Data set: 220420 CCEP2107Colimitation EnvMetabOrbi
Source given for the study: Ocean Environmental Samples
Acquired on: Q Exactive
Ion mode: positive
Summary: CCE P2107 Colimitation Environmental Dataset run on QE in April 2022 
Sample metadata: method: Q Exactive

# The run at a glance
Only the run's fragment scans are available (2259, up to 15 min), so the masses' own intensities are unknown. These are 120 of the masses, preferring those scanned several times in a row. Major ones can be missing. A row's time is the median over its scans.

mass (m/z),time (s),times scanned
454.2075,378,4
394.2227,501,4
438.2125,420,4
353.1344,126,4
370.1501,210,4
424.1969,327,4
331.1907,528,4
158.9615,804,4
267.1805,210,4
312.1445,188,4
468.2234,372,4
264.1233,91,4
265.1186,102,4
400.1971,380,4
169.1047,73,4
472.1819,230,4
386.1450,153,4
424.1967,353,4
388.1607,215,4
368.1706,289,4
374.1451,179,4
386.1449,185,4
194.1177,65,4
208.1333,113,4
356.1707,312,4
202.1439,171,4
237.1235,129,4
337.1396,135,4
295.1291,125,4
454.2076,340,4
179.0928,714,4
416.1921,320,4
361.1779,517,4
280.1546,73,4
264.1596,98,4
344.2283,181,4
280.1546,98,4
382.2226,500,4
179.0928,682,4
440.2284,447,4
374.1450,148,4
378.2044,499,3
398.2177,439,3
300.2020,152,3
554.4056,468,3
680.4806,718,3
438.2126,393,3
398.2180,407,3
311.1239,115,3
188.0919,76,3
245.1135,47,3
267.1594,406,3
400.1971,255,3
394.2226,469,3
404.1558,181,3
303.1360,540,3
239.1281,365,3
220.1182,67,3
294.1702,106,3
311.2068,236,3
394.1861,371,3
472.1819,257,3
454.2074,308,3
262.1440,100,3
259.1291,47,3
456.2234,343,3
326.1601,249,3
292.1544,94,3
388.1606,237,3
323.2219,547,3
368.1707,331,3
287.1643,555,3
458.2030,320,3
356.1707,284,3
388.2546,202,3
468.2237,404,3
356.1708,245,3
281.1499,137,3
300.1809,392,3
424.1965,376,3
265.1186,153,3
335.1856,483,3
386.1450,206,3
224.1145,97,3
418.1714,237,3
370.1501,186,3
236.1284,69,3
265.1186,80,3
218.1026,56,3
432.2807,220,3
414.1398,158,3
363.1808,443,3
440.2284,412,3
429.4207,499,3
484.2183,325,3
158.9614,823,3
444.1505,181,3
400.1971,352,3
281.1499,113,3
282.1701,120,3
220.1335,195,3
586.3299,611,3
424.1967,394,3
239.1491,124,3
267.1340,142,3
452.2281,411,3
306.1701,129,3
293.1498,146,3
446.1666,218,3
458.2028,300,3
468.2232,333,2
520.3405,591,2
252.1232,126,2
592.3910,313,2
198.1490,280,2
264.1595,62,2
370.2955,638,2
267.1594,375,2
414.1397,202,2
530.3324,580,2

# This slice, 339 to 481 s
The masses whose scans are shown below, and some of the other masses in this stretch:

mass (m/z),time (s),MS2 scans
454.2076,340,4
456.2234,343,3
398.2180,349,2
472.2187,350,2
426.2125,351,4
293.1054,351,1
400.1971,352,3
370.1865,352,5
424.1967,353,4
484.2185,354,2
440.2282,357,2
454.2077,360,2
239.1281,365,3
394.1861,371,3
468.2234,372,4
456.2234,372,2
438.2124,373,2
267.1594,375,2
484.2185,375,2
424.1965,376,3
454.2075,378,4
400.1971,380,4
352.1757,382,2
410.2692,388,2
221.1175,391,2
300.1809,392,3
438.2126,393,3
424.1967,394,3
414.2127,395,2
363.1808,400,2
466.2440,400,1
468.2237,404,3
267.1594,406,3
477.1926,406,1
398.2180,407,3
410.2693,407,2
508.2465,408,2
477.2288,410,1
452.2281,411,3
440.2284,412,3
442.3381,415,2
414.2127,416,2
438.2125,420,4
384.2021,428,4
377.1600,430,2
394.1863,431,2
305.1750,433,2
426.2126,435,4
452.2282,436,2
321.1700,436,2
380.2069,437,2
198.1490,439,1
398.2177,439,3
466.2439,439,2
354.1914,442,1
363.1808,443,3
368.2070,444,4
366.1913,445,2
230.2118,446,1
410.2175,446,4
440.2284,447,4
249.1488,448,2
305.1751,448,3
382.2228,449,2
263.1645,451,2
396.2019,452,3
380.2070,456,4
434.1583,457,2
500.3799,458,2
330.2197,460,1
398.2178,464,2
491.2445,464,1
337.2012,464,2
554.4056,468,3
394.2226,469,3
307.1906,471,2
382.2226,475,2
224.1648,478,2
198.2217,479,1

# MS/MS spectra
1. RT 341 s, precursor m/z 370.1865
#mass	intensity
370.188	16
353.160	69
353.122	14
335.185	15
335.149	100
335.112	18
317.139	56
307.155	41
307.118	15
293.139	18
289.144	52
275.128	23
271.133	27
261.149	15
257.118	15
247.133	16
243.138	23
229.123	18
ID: C18H28NO7+; most likely C18H24O7 as [M+NH4]+. No structure assigned. Estimated probability 0.98.
Fragment ions:
  229.123: C15H17O2+
  243.138: C16H19O2+
  247.133: C15H19O3+ (loss of C3H9NO4)
  257.118: C16H17O3+
  261.149: C16H21O3+ (loss of C2H7NO4)
  271.133: C17H19O3+
  275.128: C16H19O4+
  289.144: C17H21O4+
  293.139: C16H21O5+ (loss of C2H7NO2)
  307.118: C16H19O6+
  307.155: C17H23O5+ (loss of CH5NO2)
  317.139: C18H21O5+ (loss of 2 H2O + NH3)
  335.149: C18H23O6+ (loss of H2O + NH3)
  353.160: C18H25O7+ (loss of NH3)
  370.188: C18H28NO7+ precursor

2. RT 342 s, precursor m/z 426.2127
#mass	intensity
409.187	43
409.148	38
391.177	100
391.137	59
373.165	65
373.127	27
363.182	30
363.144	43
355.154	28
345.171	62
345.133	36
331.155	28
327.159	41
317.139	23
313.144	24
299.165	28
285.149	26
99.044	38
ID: C21H32NO8+; most likely C21H28O8 as [M+NH4]+. No structure assigned. Estimated probability 0.99.
Fragment ions:
  99.044: C5H7O2+
  285.149: C18H21O3+
  299.165: C19H23O3+
  313.144: C19H21O4+
  317.139: C18H21O5+
  327.159: C20H23O4+
  331.155: C19H23O5+
  345.133: C19H21O6+
  345.171: C20H25O5+
  355.154: C21H23O5+
  363.144: C19H23O7+
  373.165: C21H25O6+ (loss of 2 H2O + NH3)
  391.177: C21H27O7+ (loss of H2O + NH3)
  409.187: C21H29O8+ (loss of NH3)

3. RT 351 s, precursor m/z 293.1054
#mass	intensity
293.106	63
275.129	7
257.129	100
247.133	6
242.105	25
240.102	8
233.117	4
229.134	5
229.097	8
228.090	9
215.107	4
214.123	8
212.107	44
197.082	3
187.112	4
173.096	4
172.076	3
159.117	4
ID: C15H18ClN2O2+; most likely C15H17ClN2O2 as [M+H]+. No structure assigned. Estimated probability 0.74.
Fragment ions:
  187.112: C13H15O+ (loss of C2H3ClN2O)
  212.107: C14H14NO+ (loss of CH4ClNO)
  214.123: C14H16NO+ (loss of CH2ClNO)
  229.097: C13H13N2O2+ (loss of C2H5Cl)
  229.134: C14H17N2O+ (loss of CHClO)
  257.129: C15H17N2O2+ (loss of HCl)
  293.106: C15H18ClN2O2+ precursor

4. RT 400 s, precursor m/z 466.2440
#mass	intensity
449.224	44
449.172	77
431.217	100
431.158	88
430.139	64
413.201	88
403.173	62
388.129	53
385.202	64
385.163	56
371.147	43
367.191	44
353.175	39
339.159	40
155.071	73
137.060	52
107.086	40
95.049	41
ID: C24H36NO8+; most likely C24H32O8 as [M+NH4]+. No structure assigned. Estimated probability 0.93.
Fragment ions:
  95.049: C6H7O+
  107.086: C8H11+
  137.060: C8H9O2+
  155.071: C8H11O3+
  339.159: C21H23O4+
  353.175: C22H25O4+
  367.191: C23H27O4+
  385.202: C23H29O5+

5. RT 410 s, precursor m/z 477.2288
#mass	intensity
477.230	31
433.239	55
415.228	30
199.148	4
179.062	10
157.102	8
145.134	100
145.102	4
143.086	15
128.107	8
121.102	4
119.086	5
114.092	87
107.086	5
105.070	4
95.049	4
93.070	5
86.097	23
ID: Candidate ion formulas, none certain: C17H37N2O13+ 0.30. Mass differences fit CO2 to 433.239. By mass alone: 157.102 C12H13+, 145.134 C7H17N2O+, 143.086 C11H11+, 128.107 C7H14NO+, 119.086 C9H11+, 114.092 C6H12NO+, 107.086 C8H11+, 86.097 C5H12N+.

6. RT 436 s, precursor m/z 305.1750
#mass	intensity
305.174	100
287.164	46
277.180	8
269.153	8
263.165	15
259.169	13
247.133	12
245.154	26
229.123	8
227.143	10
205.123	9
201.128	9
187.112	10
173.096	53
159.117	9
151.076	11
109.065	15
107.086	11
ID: Composition C18H25O4+; not identified further. Estimated probability 1.00.
Fragment ions:
  107.086: C8H11+ (loss of C10H14O4)
  109.065: C7H9O+ (loss of C11H16O3)
  151.076: C9H11O2+ (loss of C9H14O2)
  159.117: C12H15+ (loss of C6H10O4)
  173.096: C12H13O+ (loss of C6H12O3)
  187.112: C13H15O+ (loss of C5H10O3)
  201.128: C14H17O+ (loss of C4H8O3)
  205.123: C13H17O2+ (loss of C5H8O2)
  227.143: C16H19O+ (loss of C2H6O3)
  229.123: C15H17O2+ (loss of C3H8O2)
  245.154: C16H21O2+ (loss of C2H4O2)
  247.133: C15H19O3+ (loss of C3H6O)
  259.169: C17H23O2+ (loss of CH2O2)
  263.165: C16H23O3+ (loss of C2H2O)
  269.153: C18H21O2+ (loss of 2 H2O)
  277.180: C17H25O3+ (loss of CO)
  287.164: C18H23O3+ (loss of H2O)
  305.174: C18H25O4+ precursor

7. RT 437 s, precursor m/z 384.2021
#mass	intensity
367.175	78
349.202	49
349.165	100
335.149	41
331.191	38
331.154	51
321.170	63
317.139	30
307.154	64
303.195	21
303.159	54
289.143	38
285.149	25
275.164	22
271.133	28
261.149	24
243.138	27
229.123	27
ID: C19H30NO7+; most likely C19H26O7 as [M+NH4]+. No structure assigned. Estimated probability 0.95.
Fragment ions:
  243.138: C16H19O2+
  261.149: C16H21O3+ (loss of C3H9NO4)
  271.133: C17H19O3+
  275.164: C17H23O3+ (loss of C2H7NO4)
  285.149: C18H21O3+
  289.143: C17H21O4+
  303.159: C18H23O4+
  307.154: C17H23O5+ (loss of C2H7NO2)
  317.139: C18H21O5+
  321.170: C18H25O5+ (loss of CH5NO2)
  331.154: C19H23O5+ (loss of 2 H2O + NH3)
  335.149: C18H23O6+
  349.165: C19H25O6+ (loss of H2O + NH3)
  367.175: C19H27O7+ (loss of NH3)

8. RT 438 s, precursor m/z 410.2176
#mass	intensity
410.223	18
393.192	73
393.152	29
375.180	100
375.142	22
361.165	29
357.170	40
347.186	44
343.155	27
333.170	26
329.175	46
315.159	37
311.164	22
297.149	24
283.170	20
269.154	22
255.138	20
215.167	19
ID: C21H32NO7+; most likely C21H28O7 as [M+NH4]+. No structure assigned. Estimated probability 0.97.
Fragment ions:
  215.167: C15H21N+•
  269.154: C18H21O2+
  283.170: C19H23O2+
  297.149: C19H21O3+
  311.164: C20H23O3+
  315.159: C19H23O4+
  329.175: C20H25O4+
  333.170: C19H25O5+ (loss of C2H7NO2)
  343.155: C20H23O5+
  347.186: C20H27O5+ (loss of CH5NO2)
  357.170: C21H25O5+ (loss of 2 H2O + NH3)
  361.165: C20H25O6+
  375.180: C21H27O6+ (loss of H2O + NH3)
  393.192: C21H29O7+ (loss of NH3)

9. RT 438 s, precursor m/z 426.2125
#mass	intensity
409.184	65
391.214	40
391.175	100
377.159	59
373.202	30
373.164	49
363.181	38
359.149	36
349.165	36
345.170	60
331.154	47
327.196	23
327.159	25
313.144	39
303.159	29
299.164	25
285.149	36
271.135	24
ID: C21H32NO8+; most likely C21H28O8 as [M+NH4]+. No structure assigned. Estimated probability 0.98.
Fragment ions:
  285.149: C18H21O3+
  299.164: C19H23O3+
  303.159: C18H23O4+ (loss of C3H9NO4)
  313.144: C19H21O4+
  327.159: C20H23O4+
  331.154: C19H23O5+
  345.170: C20H25O5+
  349.165: C19H25O6+ (loss of C2H7NO2)
  359.149: C20H23O6+
  363.181: C20H27O6+ (loss of CH5NO2)
  373.164: C21H25O6+ (loss of 2 H2O + NH3)
  377.159: C20H25O7+
  391.175: C21H27O7+ (loss of H2O + NH3)

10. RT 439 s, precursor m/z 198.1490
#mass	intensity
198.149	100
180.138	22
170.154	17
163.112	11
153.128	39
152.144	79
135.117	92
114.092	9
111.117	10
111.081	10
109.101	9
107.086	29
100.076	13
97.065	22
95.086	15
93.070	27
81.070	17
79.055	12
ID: Composition C11H20NO2+; not identified further. Estimated probability 1.00.
Fragment ions:
  79.055: C6H7+ (loss of C5H13NO2)
  81.070: C6H9+ (loss of C5H11NO2)
  93.070: C7H9+ (loss of C4H11NO2)
  95.086: C7H11+ (loss of C4H9NO2)
  97.065: C6H9O+ (loss of C5H11NO)
  100.076: C5H10NO+ (loss of C6H10O)
  107.086: C8H11+ (loss of C3H9NO2)
  109.101: C8H13+ (loss of C3H7NO2)
  111.081: C7H11O+ (loss of C4H9NO)
  111.117: C8H15+ (loss of C3H5NO2)
  114.092: C6H12NO+ (loss of C5H8O)
  135.117: C10H15+ (loss of CH5NO2)
  152.144: C10H18N+ (loss of CH2O2)
  153.128: C10H17O+ (loss of CH3NO)
  163.112: C11H15O+ (loss of H2O + NH3)
  170.154: C10H20NO+ (loss of CO)
  180.138: C11H18NO+ (loss of H2O)
  198.149: C11H20NO2+ precursor

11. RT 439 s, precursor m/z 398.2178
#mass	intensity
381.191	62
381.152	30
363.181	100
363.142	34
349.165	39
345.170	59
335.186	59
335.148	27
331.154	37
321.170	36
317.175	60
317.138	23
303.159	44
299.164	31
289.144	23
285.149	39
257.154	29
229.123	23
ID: C20H32NO7+; most likely C20H28O7 as [M+NH4]+. No structure assigned. Estimated probability 0.98.
Fragment ions:
  257.154: C17H21O2+
  285.149: C18H21O3+
  289.144: C17H21O4+
  299.164: C19H23O3+
  303.159: C18H23O4+
  317.138: C18H21O5+
  317.175: C19H25O4+
  321.170: C18H25O5+ (loss of C2H7NO2)
  331.154: C19H23O5+
  335.186: C19H27O5+ (loss of CH5NO2)
  345.170: C20H25O5+ (loss of 2 H2O + NH3)
  349.165: C19H25O6+
  363.181: C20H27O6+ (loss of H2O + NH3)
  381.191: C20H29O7+ (loss of NH3)

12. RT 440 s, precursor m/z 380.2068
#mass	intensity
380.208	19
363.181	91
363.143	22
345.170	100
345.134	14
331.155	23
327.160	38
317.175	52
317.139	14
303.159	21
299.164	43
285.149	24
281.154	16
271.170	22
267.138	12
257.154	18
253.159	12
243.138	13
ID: C20H30NO6+; most likely C20H26O6 as [M+NH4]+. No structure assigned. Estimated probability 0.98.
Fragment ions:
  243.138: C16H19O2+ (loss of C4H11NO4)
  253.159: C18H21O+
  257.154: C17H21O2+ (loss of C3H9NO4)
  267.138: C18H19O2+
  271.170: C18H23O2+ (loss of C2H7NO4)
  281.154: C19H21O2+
  285.149: C18H21O3+
  299.164: C19H23O3+
  303.159: C18H23O4+ (loss of C2H7NO2)
  317.139: C18H21O5+
  317.175: C19H25O4+ (loss of CH5NO2)
  327.160: C20H23O4+ (loss of 2 H2O + NH3)
  331.155: C19H23O5+
  345.170: C20H25O5+ (loss of H2O + NH3)
  363.181: C20H27O6+ (loss of NH3)
  380.208: C20H30NO6+ precursor

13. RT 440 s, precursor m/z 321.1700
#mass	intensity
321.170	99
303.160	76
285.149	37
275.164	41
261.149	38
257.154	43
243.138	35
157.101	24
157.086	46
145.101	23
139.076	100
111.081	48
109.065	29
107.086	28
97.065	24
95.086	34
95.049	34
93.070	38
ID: Composition C18H25O5+; not identified further. Estimated probability 1.00.
Fragment ions:
  93.070: C7H9+
  95.049: C6H7O+
  95.086: C7H11+
  97.065: C6H9O+
  107.086: C8H11+
  109.065: C7H9O+
  111.081: C7H11O+
  139.076: C8H11O2+ (loss of C10H14O3)
  157.086: C8H13O3+ (loss of C10H12O2)
  157.101: C12H13+ (loss of C6H12O5)
  243.138: C16H19O2+ (loss of C2H6O3)
  257.154: C17H21O2+ (loss of CH2O2 + H2O)
  261.149: C16H21O3+ (loss of C2H4O2)
  275.164: C17H23O3+ (loss of CH2O2)
  285.149: C18H21O3+ (loss of 2 H2O)
  303.160: C18H23O4+ (loss of H2O)
  321.170: C18H25O5+ precursor

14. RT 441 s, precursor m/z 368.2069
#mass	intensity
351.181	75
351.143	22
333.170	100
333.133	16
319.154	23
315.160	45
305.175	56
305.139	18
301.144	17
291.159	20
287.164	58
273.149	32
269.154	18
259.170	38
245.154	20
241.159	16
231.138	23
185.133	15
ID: C19H30NO6+; most likely C19H26O6 as [M+NH4]+. No structure assigned. Estimated probability 0.98.
Fragment ions:
  185.133: C14H17+ (loss of C5H13NO6)
  231.138: C15H19O2+ (loss of C4H11NO4)
  241.159: C17H21O+
  245.154: C16H21O2+ (loss of C3H9NO4)
  259.170: C17H23O2+ (loss of C2H7NO4)
  269.154: C18H21O2+
  273.149: C17H21O3+
  287.164: C18H23O3+
  291.159: C17H23O4+ (loss of C2H7NO2)
  301.144: C18H21O4+
  305.139: C17H21O5+
  305.175: C18H25O4+ (loss of CH5NO2)
  315.160: C19H23O4+ (loss of 2 H2O + NH3)
  319.154: C18H23O5+
  333.170: C19H25O5+ (loss of H2O + NH3)
  351.181: C19H27O6+ (loss of NH3)

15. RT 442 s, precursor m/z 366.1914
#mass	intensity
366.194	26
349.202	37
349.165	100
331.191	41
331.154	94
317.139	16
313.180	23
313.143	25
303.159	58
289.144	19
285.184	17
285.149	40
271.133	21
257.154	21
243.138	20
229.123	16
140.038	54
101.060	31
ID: C19H28NO6+; most likely C19H24O6 as [M+NH4]+. No structure assigned. Estimated probability 0.96.
Fragment ions:
  101.060: C5H9O2+
  229.123: C15H17O2+ (loss of C4H11NO4)
  243.138: C16H19O2+ (loss of C3H9NO4)
  257.154: C17H21O2+ (loss of C2H7NO4)
  271.133: C17H19O3+
  285.149: C18H21O3+
  289.144: C17H21O4+ (loss of C2H7NO2)
  303.159: C18H23O4+ (loss of CH5NO2)
  313.143: C19H21O4+ (loss of 2 H2O + NH3)
  317.139: C18H21O5+
  331.154: C19H23O5+ (loss of H2O + NH3)
  349.165: C19H25O6+ (loss of NH3)
  366.194: C19H28NO6+ precursor

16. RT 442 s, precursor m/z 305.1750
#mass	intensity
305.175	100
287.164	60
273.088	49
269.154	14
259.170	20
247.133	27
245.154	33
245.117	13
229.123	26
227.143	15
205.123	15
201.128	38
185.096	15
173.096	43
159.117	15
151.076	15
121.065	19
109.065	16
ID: Composition C18H25O4+; not identified further. Estimated probability 1.00.
Fragment ions:
  109.065: C7H9O+ (loss of C11H16O3)
  121.065: C8H9O+ (loss of C10H16O3)
  151.076: C9H11O2+ (loss of C9H14O2)
  159.117: C12H15+ (loss of C6H10O4)
  173.096: C12H13O+ (loss of C6H12O3)
  185.096: C13H13O+ (loss of C5H12O3)
  201.128: C14H17O+ (loss of C4H8O3)
  205.123: C13H17O2+ (loss of C5H8O2)
  227.143: C16H19O+ (loss of C2H6O3)
  229.123: C15H17O2+ (loss of C3H8O2)
  245.117: C15H17O3+ (loss of C3H8O)
  245.154: C16H21O2+ (loss of C2H4O2)
  247.133: C15H19O3+ (loss of C3H6O)
  259.170: C17H23O2+ (loss of CH2O2)
  269.154: C18H21O2+ (loss of 2 H2O)
  287.164: C18H23O3+ (loss of H2O)
  305.175: C18H25O4+ precursor

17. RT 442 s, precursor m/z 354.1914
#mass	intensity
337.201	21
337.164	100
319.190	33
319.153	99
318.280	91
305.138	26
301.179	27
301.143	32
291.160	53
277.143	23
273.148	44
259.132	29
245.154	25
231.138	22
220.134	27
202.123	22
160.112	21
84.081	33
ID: Composition C18H28NO6+; not identified further. Estimated probability 1.00.
Fragment ions:
  160.112: C11H14N+ (loss of C7H14O6)
  202.123: C13H16NO+ (loss of C5H12O5)
  220.134: C13H18NO2+ (loss of C5H10O4)
  231.138: C15H19O2+ (loss of C3H9NO4)
  245.154: C16H21O2+ (loss of C2H7NO4)
  259.132: C16H19O3+
  273.148: C17H21O3+
  277.143: C16H21O4+ (loss of C2H7NO2)
  291.160: C17H23O4+ (loss of CH5NO2)

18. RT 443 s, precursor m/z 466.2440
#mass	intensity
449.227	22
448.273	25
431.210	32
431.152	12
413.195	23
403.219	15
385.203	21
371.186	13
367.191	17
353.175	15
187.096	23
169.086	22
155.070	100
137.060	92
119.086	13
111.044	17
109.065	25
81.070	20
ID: C24H36NO8+; most likely C24H32O8 as [M+NH4]+. No structure assigned. Estimated probability 0.97.
Fragment ions:
  81.070: C6H9+
  109.065: C7H9O+
  111.044: C6H7O2+
  119.086: C9H11+
  137.060: C8H9O2+
  155.070: C8H11O3+
  169.086: C9H13O3+
  187.096: C9H15O4+
  353.175: C22H25O4+
  367.191: C23H27O4+
  371.186: C22H27O5+

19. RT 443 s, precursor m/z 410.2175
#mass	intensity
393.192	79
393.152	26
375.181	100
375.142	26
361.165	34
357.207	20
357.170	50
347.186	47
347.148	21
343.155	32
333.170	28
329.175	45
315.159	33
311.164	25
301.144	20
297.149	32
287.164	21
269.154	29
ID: C21H32NO7+; most likely C21H28O7 as [M+NH4]+. No structure assigned. Estimated probability 0.96.
Fragment ions:
  269.154: C18H21O2+
  287.164: C18H23O3+ (loss of C3H9NO4)
  297.149: C19H21O3+
  301.144: C18H21O4+
  311.164: C20H23O3+
  315.159: C19H23O4+
  329.175: C20H25O4+
  333.170: C19H25O5+ (loss of C2H7NO2)
  343.155: C20H23O5+
  347.148: C19H23O6+
  347.186: C20H27O5+ (loss of CH5NO2)
  357.170: C21H25O5+ (loss of 2 H2O + NH3)
  361.165: C20H25O6+
  375.181: C21H27O6+ (loss of H2O + NH3)
  393.192: C21H29O7+ (loss of NH3)

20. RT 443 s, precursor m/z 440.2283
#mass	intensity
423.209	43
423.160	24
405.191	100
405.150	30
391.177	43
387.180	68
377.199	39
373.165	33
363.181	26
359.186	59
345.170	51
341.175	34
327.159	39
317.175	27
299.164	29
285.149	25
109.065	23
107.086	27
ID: C22H34NO8+; most likely C22H30O8 as [M+NH4]+. No structure assigned. Estimated probability 0.98.
Fragment ions:
  107.086: C8H11+
  109.065: C7H9O+
  299.164: C19H23O3+
  317.175: C19H25O4+ (loss of C3H9NO4)
  327.159: C20H23O4+
  341.175: C21H25O4+
  345.170: C20H25O5+
  359.186: C21H27O5+
  363.181: C20H27O6+ (loss of C2H7NO2)
  373.165: C21H25O6+
  387.180: C22H27O6+ (loss of 2 H2O + NH3)
  405.191: C22H29O7+ (loss of H2O + NH3)

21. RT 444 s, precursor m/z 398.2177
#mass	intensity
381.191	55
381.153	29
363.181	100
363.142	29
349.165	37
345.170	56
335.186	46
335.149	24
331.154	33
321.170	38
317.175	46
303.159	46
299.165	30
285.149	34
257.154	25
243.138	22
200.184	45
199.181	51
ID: C20H32NO7+; most likely C20H28O7 as [M+NH4]+. No structure assigned. Estimated probability 0.95.
Fragment ions:
  257.154: C17H21O2+
  285.149: C18H21O3+
  299.165: C19H23O3+
  303.159: C18H23O4+
  317.175: C19H25O4+
  321.170: C18H25O5+ (loss of C2H7NO2)
  331.154: C19H23O5+
  335.149: C18H23O6+
  335.186: C19H27O5+ (loss of CH5NO2)
  345.170: C20H25O5+ (loss of 2 H2O + NH3)
  349.165: C19H25O6+
  363.181: C20H27O6+ (loss of H2O + NH3)
  381.191: C20H29O7+ (loss of NH3)

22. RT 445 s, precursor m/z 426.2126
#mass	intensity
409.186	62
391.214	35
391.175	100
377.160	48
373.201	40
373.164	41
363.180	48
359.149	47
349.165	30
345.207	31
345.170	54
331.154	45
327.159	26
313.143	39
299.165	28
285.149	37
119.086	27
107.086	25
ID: C21H32NO8+; most likely C21H28O8 as [M+NH4]+. No structure assigned. Estimated probability 0.97.
Fragment ions:
  107.086: C8H11+
  119.086: C9H11+
  285.149: C18H21O3+
  299.165: C19H23O3+
  313.143: C19H21O4+
  327.159: C20H23O4+
  331.154: C19H23O5+
  345.170: C20H25O5+
  349.165: C19H25O6+ (loss of C2H7NO2)
  359.149: C20H23O6+
  363.180: C20H27O6+ (loss of CH5NO2)
  373.164: C21H25O6+ (loss of 2 H2O + NH3)
  377.160: C20H25O7+
  391.175: C21H27O7+ (loss of H2O + NH3)
  409.186: C21H29O8+ (loss of NH3)

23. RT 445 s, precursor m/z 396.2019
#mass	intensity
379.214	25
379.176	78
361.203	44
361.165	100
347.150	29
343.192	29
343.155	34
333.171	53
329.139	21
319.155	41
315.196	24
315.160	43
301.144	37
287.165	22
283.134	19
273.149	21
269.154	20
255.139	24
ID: C20H30NO7+; most likely C20H26O7 as [M+NH4]+. No structure assigned. Estimated probability 0.97.
Fragment ions:
  255.139: C17H19O2+
  269.154: C18H21O2+
  273.149: C17H21O3+ (loss of C3H9NO4)
  283.134: C18H19O3+
  287.165: C18H23O3+ (loss of C2H7NO4)
  301.144: C18H21O4+
  315.160: C19H23O4+
  319.155: C18H23O5+ (loss of C2H7NO2)
  329.139: C19H21O5+
  333.171: C19H25O5+ (loss of CH5NO2)
  343.155: C20H23O5+ (loss of 2 H2O + NH3)
  347.150: C19H23O6+
  361.165: C20H25O6+ (loss of H2O + NH3)
  379.176: C20H27O7+ (loss of NH3)

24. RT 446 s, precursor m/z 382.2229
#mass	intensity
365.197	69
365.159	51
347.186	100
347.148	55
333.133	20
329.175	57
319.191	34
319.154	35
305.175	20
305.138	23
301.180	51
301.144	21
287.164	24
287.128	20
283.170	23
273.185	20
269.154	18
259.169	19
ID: C20H32NO6+; most likely C20H28O6 as [M+NH4]+. No structure assigned. Estimated probability 0.96.
Fragment ions:
  259.169: C17H23O2+ (loss of C3H9NO4)
  269.154: C18H21O2+
  273.185: C18H25O2+ (loss of C2H7NO4)
  283.170: C19H23O2+
  287.128: C17H19O4+
  287.164: C18H23O3+
  301.144: C18H21O4+
  301.180: C19H25O3+
  305.138: C17H21O5+
  305.175: C18H25O4+ (loss of C2H7NO2)
  319.154: C18H23O5+
  319.191: C19H27O4+ (loss of CH5NO2)
  329.175: C20H25O4+ (loss of 2 H2O + NH3)
  347.186: C20H27O5+ (loss of H2O + NH3)
  365.197: C20H29O6+ (loss of NH3)

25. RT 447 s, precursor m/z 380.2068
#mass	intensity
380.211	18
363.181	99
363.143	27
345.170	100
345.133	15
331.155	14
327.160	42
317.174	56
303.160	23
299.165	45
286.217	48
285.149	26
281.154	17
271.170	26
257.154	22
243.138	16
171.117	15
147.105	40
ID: Composition C20H30NO6+; not identified further. Estimated probability 1.00.
Fragment ions:
  171.117: C13H15+
  243.138: C16H19O2+ (loss of C4H11NO4)
  257.154: C17H21O2+ (loss of C3H9NO4)
  271.170: C18H23O2+ (loss of C2H7NO4)
  281.154: C19H21O2+
  285.149: C18H21O3+
  299.165: C19H23O3+
  303.160: C18H23O4+ (loss of C2H7NO2)
  317.174: C19H25O4+ (loss of CH5NO2)
  327.160: C20H23O4+ (loss of 2 H2O + NH3)
  331.155: C19H23O5+
  345.170: C20H25O5+ (loss of H2O + NH3)
  363.181: C20H27O6+ (loss of NH3)
  380.211: C20H30NO6+ precursor

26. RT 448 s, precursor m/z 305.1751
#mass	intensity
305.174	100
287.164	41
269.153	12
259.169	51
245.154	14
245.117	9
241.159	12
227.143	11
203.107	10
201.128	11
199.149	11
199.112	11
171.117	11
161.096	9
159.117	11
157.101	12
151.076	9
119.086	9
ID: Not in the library, but it fragments like parthenolide (C=C1C(=O)OC2C1CCC(C)=CCCC1(C)OC21) offset by +56.0262 = +C3H4O. 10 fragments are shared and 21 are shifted. So [M+H]+ of C18H24O4. The formula is firmer than the structure.
Fragment ions:
  119.086: C9H11+ (loss of C9H14O4)
  151.076: C9H11O2+ (loss of C9H14O2)
  157.101: C12H13+ (loss of C6H12O4)
  159.117: C12H15+ (loss of C6H10O4)
  161.096: C11H13O+ (loss of C7H12O3)
  171.117: C13H15+ (loss of C5H10O4)
  199.112: C14H15O+ (loss of C4H10O3)
  201.128: C14H17O+ (loss of C4H8O3)
  203.107: C13H15O2+ (loss of C5H10O2)
  227.143: C16H19O+ (loss of C2H6O3)
  241.159: C17H21O+ (loss of CH2O2 + H2O)
  245.117: C15H17O3+ (loss of C3H8O)
  245.154: C16H21O2+ (loss of C2H4O2)
  259.169: C17H23O2+ (loss of CH2O2)
  269.153: C18H21O2+ (loss of 2 H2O)
  287.164: C18H23O3+ (loss of H2O)
  305.174: C18H25O4+ precursor

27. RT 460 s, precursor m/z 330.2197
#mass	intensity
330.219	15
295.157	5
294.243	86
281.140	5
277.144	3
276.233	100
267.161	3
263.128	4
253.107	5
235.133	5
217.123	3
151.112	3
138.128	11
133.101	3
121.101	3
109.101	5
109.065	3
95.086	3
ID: Mass differences fit HCl to 294.243. By mass alone: 138.128 C9H16N+.

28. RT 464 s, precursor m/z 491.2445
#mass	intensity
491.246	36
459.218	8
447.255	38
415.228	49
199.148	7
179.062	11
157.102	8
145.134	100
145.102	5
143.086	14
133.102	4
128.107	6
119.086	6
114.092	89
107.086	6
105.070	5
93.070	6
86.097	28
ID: Mass differences fit CO2 to 447.255. By mass alone: 157.102 C12H13+, 145.134 C7H17N2O+, 143.086 C11H11+, 128.107 C7H14NO+, 119.086 C9H11+, 114.092 C6H12NO+, 107.086 C8H11+, 105.070 C8H9+, 93.070 C7H9+, 86.097 C5H12N+.

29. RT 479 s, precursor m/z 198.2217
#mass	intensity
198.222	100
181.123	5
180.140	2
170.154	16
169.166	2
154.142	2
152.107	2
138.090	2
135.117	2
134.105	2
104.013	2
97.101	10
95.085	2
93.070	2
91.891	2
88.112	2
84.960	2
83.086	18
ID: Composition C13H28N+; not identified further.

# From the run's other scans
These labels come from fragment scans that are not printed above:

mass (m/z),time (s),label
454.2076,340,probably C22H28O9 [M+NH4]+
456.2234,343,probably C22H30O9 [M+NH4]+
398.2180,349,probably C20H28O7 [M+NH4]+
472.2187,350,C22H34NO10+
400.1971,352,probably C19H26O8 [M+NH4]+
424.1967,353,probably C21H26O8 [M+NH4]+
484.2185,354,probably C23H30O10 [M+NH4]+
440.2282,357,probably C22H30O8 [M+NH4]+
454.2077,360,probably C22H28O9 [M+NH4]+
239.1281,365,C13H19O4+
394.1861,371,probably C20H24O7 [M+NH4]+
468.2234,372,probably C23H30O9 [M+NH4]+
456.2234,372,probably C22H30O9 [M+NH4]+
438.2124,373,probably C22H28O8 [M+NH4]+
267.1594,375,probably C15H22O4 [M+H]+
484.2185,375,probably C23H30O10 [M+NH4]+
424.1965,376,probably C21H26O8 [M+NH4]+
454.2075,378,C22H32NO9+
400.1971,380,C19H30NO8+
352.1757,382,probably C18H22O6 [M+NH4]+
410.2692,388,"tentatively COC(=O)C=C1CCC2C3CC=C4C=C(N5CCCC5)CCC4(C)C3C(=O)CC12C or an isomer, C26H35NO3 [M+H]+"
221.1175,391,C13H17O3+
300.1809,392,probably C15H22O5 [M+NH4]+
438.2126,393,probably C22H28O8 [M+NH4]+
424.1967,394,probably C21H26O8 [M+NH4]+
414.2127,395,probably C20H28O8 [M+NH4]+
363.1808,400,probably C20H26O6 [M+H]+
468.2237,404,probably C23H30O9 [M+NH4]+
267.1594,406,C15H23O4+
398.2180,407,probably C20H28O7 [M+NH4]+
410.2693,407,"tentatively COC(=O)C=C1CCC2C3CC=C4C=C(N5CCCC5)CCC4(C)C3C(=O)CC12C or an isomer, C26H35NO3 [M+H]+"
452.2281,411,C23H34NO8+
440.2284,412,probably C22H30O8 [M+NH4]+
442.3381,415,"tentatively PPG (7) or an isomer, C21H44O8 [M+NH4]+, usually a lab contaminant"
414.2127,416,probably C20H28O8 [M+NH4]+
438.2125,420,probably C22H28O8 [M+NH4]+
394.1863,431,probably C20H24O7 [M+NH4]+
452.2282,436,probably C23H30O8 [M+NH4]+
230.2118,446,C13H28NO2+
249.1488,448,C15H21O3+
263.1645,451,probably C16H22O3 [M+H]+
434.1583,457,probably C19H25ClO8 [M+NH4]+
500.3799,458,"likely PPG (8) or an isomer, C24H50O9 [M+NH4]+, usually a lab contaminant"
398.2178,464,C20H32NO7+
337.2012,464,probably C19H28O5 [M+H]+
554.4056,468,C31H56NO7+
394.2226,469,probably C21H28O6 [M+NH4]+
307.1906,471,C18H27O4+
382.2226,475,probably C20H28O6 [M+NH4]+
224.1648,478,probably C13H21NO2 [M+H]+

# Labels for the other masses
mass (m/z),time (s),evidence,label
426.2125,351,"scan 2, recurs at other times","probably C21H28O8 [M+NH4]+ (perhaps background, or a peak's tail)"
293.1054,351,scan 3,probably C15H17ClN2O2 [M+H]+
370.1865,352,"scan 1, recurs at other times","probably C18H24O7 [M+NH4]+ (perhaps background, or a peak's tail)"
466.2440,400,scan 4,probably C24H32O8 [M+NH4]+
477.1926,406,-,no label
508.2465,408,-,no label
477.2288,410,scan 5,no label
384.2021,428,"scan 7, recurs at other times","probably C19H26O7 [M+NH4]+ (perhaps background, or a peak's tail)"
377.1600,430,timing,probably [M+H]+ of the molecule that gives 394.1863 (C20H24O7)
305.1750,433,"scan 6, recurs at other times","C18H25O4+ (perhaps background, or a peak's tail)"
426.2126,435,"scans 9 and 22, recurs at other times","probably C21H28O8 [M+NH4]+ (perhaps background, or a peak's tail)"
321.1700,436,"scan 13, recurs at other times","C18H25O5+ (perhaps background, or a peak's tail)"
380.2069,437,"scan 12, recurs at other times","probably C20H26O6 [M+NH4]+ (perhaps background, or a peak's tail)"
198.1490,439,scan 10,C11H20NO2+
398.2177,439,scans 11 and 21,probably C20H28O7 [M+NH4]+
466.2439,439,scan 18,probably C24H32O8 [M+NH4]+
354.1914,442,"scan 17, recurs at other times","C18H28NO6+ (perhaps background, or a peak's tail)"
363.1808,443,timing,probably [M+H-H2O]+ of the molecule that gives 398.2177 (C20H28O7)
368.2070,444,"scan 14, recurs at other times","probably C19H26O6 [M+NH4]+ (perhaps background, or a peak's tail)"
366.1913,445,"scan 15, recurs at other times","probably C19H24O6 [M+NH4]+ (perhaps background, or a peak's tail)"
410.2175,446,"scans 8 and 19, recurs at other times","probably C21H28O7 [M+NH4]+ (perhaps background, or a peak's tail)"
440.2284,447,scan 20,probably C22H30O8 [M+NH4]+
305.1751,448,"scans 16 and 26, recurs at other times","probably C18H24O4 [M+H]+ (perhaps background, or a peak's tail)"
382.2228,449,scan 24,probably C20H28O6 [M+NH4]+
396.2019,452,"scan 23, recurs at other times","probably C20H26O7 [M+NH4]+ (perhaps background, or a peak's tail)"
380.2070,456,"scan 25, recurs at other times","C20H30NO6+ (perhaps background, or a peak's tail)"
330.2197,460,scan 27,no label
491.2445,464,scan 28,no label
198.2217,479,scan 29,probably C13H28N+

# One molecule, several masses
- At 431 s, 2 masses probably come from one molecule, C20H24O7: 394.1863 [M+NH4]+ and 377.1600 [M+H]+.
- At 439 s, 2 masses probably come from one molecule, C20H28O7: 398.2177 [M+NH4]+ and 363.1808 [M+H-H2O]+.